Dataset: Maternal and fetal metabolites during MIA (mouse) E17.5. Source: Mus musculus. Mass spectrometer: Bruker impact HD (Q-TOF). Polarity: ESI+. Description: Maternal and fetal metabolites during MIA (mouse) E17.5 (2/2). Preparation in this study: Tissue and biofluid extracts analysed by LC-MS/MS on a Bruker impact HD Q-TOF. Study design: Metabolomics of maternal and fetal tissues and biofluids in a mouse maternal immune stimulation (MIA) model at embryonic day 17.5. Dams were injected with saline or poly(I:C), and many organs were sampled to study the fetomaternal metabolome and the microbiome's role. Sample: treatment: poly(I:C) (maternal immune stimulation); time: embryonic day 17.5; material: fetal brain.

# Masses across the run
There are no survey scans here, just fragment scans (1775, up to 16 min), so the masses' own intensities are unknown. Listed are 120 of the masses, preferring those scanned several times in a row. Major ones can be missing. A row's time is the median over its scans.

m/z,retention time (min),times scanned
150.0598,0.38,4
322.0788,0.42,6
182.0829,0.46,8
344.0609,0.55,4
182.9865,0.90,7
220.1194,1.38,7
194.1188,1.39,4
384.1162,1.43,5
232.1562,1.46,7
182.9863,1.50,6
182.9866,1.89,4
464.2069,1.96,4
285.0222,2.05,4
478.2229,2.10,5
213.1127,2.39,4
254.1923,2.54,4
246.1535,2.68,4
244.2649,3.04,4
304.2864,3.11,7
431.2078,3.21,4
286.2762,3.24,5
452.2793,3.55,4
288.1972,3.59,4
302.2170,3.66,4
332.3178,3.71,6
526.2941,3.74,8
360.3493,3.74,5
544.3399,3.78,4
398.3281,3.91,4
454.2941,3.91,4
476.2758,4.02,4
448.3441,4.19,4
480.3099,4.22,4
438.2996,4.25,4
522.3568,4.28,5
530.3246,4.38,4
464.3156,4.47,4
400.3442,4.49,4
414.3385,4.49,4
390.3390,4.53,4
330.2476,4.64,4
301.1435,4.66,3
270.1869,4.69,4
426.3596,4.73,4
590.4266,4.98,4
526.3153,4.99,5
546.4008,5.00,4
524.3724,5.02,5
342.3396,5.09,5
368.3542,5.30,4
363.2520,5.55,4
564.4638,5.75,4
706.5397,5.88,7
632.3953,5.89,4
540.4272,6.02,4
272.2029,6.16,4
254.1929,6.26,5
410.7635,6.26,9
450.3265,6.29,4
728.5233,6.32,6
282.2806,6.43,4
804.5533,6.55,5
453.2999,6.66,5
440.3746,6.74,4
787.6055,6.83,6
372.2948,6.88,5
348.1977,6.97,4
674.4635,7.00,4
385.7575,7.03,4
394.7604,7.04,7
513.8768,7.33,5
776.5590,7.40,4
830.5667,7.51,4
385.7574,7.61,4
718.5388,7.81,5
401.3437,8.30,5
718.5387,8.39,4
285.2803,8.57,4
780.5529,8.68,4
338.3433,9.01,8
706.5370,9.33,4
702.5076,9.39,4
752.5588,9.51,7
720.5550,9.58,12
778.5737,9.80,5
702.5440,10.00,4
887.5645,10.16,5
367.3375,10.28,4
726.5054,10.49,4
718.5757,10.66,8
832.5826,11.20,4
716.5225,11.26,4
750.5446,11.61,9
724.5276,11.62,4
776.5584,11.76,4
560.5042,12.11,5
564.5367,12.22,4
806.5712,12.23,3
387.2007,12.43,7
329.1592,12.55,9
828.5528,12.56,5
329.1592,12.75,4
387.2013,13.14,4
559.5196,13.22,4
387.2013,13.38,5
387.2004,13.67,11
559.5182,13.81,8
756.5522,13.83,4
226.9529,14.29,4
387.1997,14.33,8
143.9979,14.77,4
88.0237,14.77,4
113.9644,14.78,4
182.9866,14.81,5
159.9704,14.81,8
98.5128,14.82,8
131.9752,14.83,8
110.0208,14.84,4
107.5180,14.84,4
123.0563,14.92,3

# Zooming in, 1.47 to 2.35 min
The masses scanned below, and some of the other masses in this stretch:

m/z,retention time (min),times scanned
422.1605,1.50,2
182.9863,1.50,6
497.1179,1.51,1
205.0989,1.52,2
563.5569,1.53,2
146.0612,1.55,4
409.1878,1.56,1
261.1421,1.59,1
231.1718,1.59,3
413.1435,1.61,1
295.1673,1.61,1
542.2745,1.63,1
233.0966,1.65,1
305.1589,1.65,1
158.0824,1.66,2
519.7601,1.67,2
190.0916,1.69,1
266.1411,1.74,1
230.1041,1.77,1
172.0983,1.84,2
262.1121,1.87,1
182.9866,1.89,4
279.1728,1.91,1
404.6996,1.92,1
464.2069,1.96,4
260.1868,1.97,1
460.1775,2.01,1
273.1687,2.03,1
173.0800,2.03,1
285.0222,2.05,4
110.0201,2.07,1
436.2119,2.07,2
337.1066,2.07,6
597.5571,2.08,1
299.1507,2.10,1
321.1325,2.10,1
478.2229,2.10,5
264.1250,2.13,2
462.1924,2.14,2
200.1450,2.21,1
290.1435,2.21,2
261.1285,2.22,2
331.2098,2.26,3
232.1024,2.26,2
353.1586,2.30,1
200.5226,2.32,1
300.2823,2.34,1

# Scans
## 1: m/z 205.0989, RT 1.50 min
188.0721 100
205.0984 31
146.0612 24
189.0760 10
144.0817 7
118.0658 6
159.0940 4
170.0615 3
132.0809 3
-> Neutral formula C11H12N2O2 ([M+H]+); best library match Tryptophan, SMILES NC(Cc1c[nH]c2ccccc12)C(=O)O. The isomer O=C(O)CNCc1c[nH]c2ccccc12 fits about as well.
Peaks: 118.0658 C8H8N+; 132.0809 C9H10N+; 144.0817 C10H10N+; 146.0612 C9H8NO+; 159.0940 C10H11N2+; 170.0615 C11H8NO+; 188.0721 C11H10NO2+; 205.0984 C11H13N2O2+ (precursor)

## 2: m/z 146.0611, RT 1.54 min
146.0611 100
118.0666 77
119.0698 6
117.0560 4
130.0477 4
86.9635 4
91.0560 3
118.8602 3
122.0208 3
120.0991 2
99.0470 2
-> Ion formula C9H8NO+; adduct and structure open. A better scan would help confirm this.
Peaks: 91.0560 C7H7+; 118.0666 C8H8N+; 146.0611 C9H8NO+ (precursor)

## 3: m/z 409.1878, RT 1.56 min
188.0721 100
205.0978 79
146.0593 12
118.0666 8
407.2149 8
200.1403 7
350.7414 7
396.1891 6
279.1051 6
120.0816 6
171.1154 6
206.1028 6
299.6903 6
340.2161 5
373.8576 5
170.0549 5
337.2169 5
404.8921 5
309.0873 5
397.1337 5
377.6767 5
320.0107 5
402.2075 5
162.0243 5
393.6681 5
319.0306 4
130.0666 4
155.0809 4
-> Elutes with scan 1, and together they fit one molecule, C11H12N2O2, as [M+H]+ there and [2M+H]+ here. So this ion is probably C22H25N4O4+.
Peaks: 118.0666 C8H8N+; 120.0816 C8H10N+; 130.0666 C9H8N+; 155.0809 C7H11N2O2+; 170.0549 C6H8N3O3+; 171.1154 C8H15N2O2+; 188.0721 C11H10NO2+; 200.1403 C9H18N3O2+; 205.0978 C11H13N2O2+; 309.0873 C17H13N2O4+

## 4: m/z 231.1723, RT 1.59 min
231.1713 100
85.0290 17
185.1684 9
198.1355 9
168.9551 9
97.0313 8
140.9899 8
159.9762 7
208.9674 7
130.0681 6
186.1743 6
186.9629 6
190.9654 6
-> Ion formula C11H23N2O3+; adduct and structure open. A better scan would help confirm this.

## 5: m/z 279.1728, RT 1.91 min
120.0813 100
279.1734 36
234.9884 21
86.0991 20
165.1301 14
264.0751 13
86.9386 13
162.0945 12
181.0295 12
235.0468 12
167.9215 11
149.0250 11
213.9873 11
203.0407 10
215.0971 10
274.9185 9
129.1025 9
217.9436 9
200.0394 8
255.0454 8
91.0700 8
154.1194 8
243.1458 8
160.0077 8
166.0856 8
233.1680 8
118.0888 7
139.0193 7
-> Ion C15H23N2O3+, likely [M+H]+ of C15H22N2O3; structure open.

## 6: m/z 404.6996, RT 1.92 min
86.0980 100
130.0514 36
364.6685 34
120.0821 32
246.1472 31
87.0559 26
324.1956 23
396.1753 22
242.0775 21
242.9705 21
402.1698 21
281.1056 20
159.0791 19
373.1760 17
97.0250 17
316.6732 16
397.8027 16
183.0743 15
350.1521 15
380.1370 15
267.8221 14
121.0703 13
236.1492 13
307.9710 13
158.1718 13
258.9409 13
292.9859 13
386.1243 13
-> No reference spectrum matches. Formula: undetermined. Low-mass fragments fit 87.0559 C3H7N2O+, 86.0980 C5H12N+. Often a marker: 86.0980 (leucine or isoleucine immonium); isomers are possible.

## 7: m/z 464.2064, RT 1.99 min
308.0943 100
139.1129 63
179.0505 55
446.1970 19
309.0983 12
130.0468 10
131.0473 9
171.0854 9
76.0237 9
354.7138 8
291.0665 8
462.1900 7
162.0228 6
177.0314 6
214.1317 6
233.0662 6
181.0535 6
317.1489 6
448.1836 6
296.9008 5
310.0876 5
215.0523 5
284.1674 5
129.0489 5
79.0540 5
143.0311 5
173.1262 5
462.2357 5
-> Likely 4-hydroxynonenal glutathione, CCCCCC(O)C(CC=O)SCC(NC(=O)CCC(N)C(=O)O)C(=O)NCC(=O)O or a close isomer (C19H33N3O8S, [M+H]+).
Peaks: 76.0237 C2H6NS+; 79.0540 C6H7+; 129.0489 C5H9N2S+; 131.0473 C4H7N2O3+; 139.1129 C9H15O+; 162.0228 C5H8NO3S+; 171.0854 C9H15OS+; 177.0314 C8H5N2O3+; 291.0665 C10H15N2O6S+; 308.0943 C10H18N3O6S+; 317.1489 C17H21N2O4+; 446.1970 C19H32N3O7S+

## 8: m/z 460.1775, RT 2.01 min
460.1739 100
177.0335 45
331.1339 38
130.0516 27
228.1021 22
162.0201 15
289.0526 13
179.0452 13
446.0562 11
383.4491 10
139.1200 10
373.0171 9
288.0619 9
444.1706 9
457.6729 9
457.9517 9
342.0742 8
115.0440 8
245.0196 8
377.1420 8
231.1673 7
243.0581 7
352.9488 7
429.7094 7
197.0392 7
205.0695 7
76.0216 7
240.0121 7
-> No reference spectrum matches. Formula: undetermined. Neutral losses: C5H7NO3 to 331.1339.

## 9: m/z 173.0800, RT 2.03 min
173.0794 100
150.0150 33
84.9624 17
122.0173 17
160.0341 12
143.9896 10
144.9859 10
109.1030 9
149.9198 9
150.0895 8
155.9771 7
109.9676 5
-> Tentative composition C8H13O4+. Possibly formed in the source.

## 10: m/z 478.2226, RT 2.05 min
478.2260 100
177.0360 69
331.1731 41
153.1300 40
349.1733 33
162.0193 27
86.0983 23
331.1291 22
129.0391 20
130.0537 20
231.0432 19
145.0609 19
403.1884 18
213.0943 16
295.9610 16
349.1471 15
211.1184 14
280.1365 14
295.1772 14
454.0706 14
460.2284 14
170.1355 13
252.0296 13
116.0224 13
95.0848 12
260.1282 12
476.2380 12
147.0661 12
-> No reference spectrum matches. Formula: undetermined. Neutral losses: C2H5NO2 to 403.1884. Low-mass fragments fit 86.0983 C5H12N+. Often a marker: 86.0983 (leucine or isoleucine immonium); isomers are possible.

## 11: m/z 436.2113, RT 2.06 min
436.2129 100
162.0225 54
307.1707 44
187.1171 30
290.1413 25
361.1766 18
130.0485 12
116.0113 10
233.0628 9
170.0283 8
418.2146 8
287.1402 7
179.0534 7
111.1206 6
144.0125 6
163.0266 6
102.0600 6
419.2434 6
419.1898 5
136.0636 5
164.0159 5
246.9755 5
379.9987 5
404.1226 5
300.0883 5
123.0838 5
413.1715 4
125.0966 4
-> Tentatively Glutamyl-S-(C8H17O)-cysteinylglycine, CCCCCCCC(O)SCC(NC(=O)CCC(N)C(=O)O)C(=O)NCC(=O)O or a related isomer (C18H33N3O7S, [M+H]+).
Peaks: 125.0966 C8H13O+; 130.0485 C5H8NO3+; 144.0125 C5H6NO2S+; 162.0225 C5H8NO3S+; 164.0159 C8H6NOS+; 179.0534 C10H11OS+; 187.1171 C10H19OS+; 300.0883 C8H18N3O7S+; 307.1707 C13H27N2O4S+; 361.1766 C16H29N2O5S+; 419.1898 C18H31N2O7S+; 436.2129 C18H34N3O7S+ (precursor)
Possible structures for C18H33N3O7S [M+H]+ (probability): Glutamyl-S-(C8H17O)-cysteinylglycine, CCCCCCCC(O)SCC(NC(=O)CCC(N)C(=O)O)C(=O)NCC(=O)O: 0.15; NC(CCC(=O)NC(CSCCCCCCCCO)C(=O)NCC(=O)O)C(=O)O (in silico): 0.06; CCC(O)CCCCCSCC(NC(=O)CCC(N)C(=O)O)C(=O)NCC(=O)O (in silico): 0.04; CCCCCCC(O)CSCC(NC(=O)CCC(N)C(=O)O)C(=O)NCC(=O)O (in silico): 0.03; other: 0.72

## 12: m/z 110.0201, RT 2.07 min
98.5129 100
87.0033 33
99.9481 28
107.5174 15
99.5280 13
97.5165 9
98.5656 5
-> Reads as inorganic or metal-containing ion. A better scan would help confirm this.

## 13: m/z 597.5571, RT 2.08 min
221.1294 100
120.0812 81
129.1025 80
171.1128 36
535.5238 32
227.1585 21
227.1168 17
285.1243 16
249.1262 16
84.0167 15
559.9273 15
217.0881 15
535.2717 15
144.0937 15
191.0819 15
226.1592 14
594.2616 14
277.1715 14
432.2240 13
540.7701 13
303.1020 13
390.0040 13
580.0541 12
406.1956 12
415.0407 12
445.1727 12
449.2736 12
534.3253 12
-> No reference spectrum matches. Ranked ion formulas (unconfirmed): C36H73N2O4+, score 0.34.

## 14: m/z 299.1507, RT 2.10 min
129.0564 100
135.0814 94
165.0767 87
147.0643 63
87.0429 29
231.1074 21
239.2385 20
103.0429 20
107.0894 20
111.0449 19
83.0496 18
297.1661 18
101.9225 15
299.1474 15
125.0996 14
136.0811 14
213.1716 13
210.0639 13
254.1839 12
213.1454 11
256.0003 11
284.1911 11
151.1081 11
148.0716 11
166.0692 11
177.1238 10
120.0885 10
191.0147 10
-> Ion C15H23O6+, likely [M+H]+ of C15H22O6; structure open. A better scan would help confirm this.
Peaks: 83.0496 C5H7O+; 87.0429 C4H7O2+; 111.0449 C6H7O2+; 129.0564 C6H9O3+; 135.0814 C9H11O+; 147.0643 C6H11O4+; 165.0767 C6H13O5+; 299.1474 C15H23O6+ (precursor)
Possible structures for C15H22O6 [M+H]+ (probability): Cc1ccc(C2OCC(O)C(C(O)C(O)CO)O2)cc1C: 0.16; Cc1ccc(C2OC(CO)C(O)C(C(O)CO)O2)cc1C: 0.08; Cc1ccc(C2OCC(O)C(C(O)C(O)CO)O2)c(C)c1: 0.05; other: 0.71

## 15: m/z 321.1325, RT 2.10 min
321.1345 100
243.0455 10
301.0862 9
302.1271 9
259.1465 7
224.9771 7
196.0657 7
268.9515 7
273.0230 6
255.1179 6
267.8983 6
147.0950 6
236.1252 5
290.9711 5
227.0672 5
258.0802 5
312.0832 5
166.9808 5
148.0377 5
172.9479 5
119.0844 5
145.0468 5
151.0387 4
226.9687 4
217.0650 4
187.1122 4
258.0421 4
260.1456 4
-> Comes out with scan 14, and the two masses fit one molecule, C15H22O6, as [M+H]+ there and [M+Na]+ here. So this ion is probably C15H22NaO6+.

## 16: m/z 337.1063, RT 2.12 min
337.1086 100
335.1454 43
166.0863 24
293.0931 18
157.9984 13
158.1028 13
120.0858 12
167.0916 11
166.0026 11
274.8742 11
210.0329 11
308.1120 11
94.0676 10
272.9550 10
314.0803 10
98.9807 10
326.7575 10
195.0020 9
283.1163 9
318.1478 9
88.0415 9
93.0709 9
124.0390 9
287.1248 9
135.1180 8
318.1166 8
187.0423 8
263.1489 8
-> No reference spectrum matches. Formula: undetermined. Low-mass fragments fit 135.1180 C10H15+, 93.0709 C7H9+, 88.0415 C3H6NO2+.

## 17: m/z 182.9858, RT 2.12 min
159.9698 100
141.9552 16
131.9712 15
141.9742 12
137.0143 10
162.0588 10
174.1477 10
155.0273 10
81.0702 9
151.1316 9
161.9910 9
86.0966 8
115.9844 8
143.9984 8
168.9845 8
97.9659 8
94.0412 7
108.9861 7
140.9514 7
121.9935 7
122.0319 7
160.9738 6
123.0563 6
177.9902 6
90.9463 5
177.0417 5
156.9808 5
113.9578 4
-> Reads as inorganic or metal-containing ion. A better scan would help confirm this.

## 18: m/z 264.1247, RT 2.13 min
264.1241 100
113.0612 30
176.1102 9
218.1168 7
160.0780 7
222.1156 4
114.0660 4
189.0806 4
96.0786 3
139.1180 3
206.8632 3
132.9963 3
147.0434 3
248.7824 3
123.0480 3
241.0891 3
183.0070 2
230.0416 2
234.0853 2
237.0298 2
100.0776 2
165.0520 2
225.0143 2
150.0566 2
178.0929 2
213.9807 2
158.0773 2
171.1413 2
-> Tentative composition C14H18NO4+.
Peaks: 100.0776 C5H10NO+; 113.0612 C6H9O2+; 147.0434 C9H7O2+; 150.0566 C8H8NO2+; 160.0780 C10H10NO+; 218.1168 C13H16NO2+; 222.1156 C12H16NO3+; 264.1241 C14H18NO4+ (precursor)

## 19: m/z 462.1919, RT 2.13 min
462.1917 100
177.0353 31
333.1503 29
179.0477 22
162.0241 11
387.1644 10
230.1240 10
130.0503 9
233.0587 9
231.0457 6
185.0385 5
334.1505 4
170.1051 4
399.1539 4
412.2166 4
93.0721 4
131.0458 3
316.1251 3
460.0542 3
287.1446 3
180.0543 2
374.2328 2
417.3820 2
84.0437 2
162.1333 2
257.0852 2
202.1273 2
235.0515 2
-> Ion C19H32N3O8S+, likely [M+H]+ of C19H31N3O8S; structure open. Class: Carboxylic acids and derivatives. A better scan would help confirm this.
Peaks: 84.0437 C4H6NO+; 93.0721 C7H9+; 130.0503 C5H8NO3+; 131.0458 C4H7N2O3+; 162.0241 C5H8NO3S+; 162.1333 C8H20NS+; 202.1273 C10H20NOS+; 230.1240 C11H20NO2S+; 257.0852 C12H17O4S+; 333.1503 C14H25N2O5S+; 374.2328 C17H32N3O6+; 462.1917 C19H32N3O8S+ (precursor)

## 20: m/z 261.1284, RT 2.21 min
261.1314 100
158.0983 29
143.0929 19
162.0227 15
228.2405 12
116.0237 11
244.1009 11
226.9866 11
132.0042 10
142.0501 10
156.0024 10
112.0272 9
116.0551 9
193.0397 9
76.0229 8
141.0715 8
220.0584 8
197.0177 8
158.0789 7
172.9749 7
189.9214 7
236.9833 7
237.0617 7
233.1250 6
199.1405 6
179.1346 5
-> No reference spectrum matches. Ranked ion formulas (unconfirmed): C11H21N2O3S+, score 0.62. The first would be C11H20N2O3S as [M+H]+. If C11H21N2O3S+: fragments: 244.1009 C11H18NO3S+, 162.0227 C5H8NO3S+, 158.0983 C11H12N+, 142.0501 C6H8NO3+, 141.0715 C11H9+, 116.0551 C5H10NS+, 76.0229 C2H6NS+. Neutral losses: NH3 to 244.1009.

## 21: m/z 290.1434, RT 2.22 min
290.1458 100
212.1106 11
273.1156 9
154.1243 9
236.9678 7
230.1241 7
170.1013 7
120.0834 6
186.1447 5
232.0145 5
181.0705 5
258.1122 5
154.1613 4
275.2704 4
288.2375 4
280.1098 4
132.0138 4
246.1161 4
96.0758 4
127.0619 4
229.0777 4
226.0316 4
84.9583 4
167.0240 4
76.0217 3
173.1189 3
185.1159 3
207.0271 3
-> Ion C13H24NO4S+, likely [M+H]+ of C13H23NO4S; structure open. A better scan would help confirm this.
Peaks: 76.0217 C2H6NS+; 120.0834 C5H14NS+; 132.0138 C4H6NO2S+; 154.1243 C9H16NO+; 154.1613 C10H20N+; 170.1013 C9H16NS+; 173.1189 C9H17O3+; 181.0705 C10H13OS+; 185.1159 C10H17O3+; 212.1106 C11H18NOS+; 230.1241 C11H20NO2S+; 246.1161 C11H20NO3S+; 273.1156 C13H21O4S+; 290.1458 C13H24NO4S+ (precursor)
Possible structures for C13H23NO4S [M+H]+ (probability): COC(=O)CCCCCCCC1NC(C(=O)O)CS1 (in silico): 0.15; other: 0.85

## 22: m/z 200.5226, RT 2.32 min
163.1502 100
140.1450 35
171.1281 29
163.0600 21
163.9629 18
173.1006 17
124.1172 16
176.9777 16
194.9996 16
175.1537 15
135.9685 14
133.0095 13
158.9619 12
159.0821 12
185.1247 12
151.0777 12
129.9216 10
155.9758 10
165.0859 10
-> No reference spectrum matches. Formula: undetermined.

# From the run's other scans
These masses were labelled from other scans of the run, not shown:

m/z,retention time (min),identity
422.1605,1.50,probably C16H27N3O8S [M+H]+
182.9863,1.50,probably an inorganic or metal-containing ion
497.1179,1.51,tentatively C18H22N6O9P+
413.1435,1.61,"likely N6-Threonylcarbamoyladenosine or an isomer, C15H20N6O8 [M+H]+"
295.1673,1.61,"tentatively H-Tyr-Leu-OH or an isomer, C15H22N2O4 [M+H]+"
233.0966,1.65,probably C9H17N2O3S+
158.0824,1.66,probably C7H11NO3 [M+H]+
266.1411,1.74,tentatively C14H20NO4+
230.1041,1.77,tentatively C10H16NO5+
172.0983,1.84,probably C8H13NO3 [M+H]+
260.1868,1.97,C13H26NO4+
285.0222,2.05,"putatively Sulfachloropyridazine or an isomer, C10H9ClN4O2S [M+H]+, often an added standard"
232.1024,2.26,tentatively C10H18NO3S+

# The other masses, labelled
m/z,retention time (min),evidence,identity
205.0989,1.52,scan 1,"putatively Tryptophan or an isomer, C11H12N2O2 [M+H]+"
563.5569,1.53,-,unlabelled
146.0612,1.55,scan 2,probably C9H8NO+
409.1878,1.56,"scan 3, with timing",probably [2M+H]+ of the molecule that gives 205.0989 (putatively Tryptophan or an isomer)
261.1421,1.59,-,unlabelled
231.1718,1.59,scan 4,probably C11H23N2O3+
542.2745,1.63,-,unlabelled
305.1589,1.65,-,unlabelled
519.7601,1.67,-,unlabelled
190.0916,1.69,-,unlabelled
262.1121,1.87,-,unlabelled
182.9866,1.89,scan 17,probably an inorganic or metal-containing ion
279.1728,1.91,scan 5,probably C15H22N2O3 [M+H]+
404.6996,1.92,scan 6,unlabelled
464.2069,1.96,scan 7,"likely 4-hydroxynonenal glutathione or an isomer, C19H33N3O8S [M+H]+"
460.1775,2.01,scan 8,unlabelled
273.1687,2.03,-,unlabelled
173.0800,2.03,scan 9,tentatively C8H13O4+
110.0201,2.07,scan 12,probably an inorganic or metal-containing ion
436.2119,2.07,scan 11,"tentatively Glutamyl-S-(C8H17O)-cysteinylglycine or an isomer, C18H33N3O7S [M+H]+"
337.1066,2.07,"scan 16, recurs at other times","unlabelled (perhaps background, or a peak's tail)"
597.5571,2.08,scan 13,unlabelled
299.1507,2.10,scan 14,probably C15H22O6 [M+H]+
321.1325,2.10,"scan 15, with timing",probably [M+Na]+ of the molecule that gives 299.1507 (C15H22O6)
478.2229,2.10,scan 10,unlabelled
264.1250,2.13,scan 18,tentatively C14H18NO4+
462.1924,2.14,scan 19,probably C19H31N3O8S [M+H]+
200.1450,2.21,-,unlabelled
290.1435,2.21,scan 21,probably C13H23NO4S [M+H]+
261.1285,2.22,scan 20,unlabelled
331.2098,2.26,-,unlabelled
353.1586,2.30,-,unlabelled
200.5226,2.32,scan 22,unlabelled
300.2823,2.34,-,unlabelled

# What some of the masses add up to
- At 1.52 min, 2 masses probably come from one molecule, putatively Tryptophan or an isomer (C11H12N2O2): 205.0989 [M+H]+ and 409.1878 [2M+H]+.
- At 2.10 min, 2 masses probably come from one molecule, C15H22O6: 299.1507 [M+H]+ and 321.1325 [M+Na]+.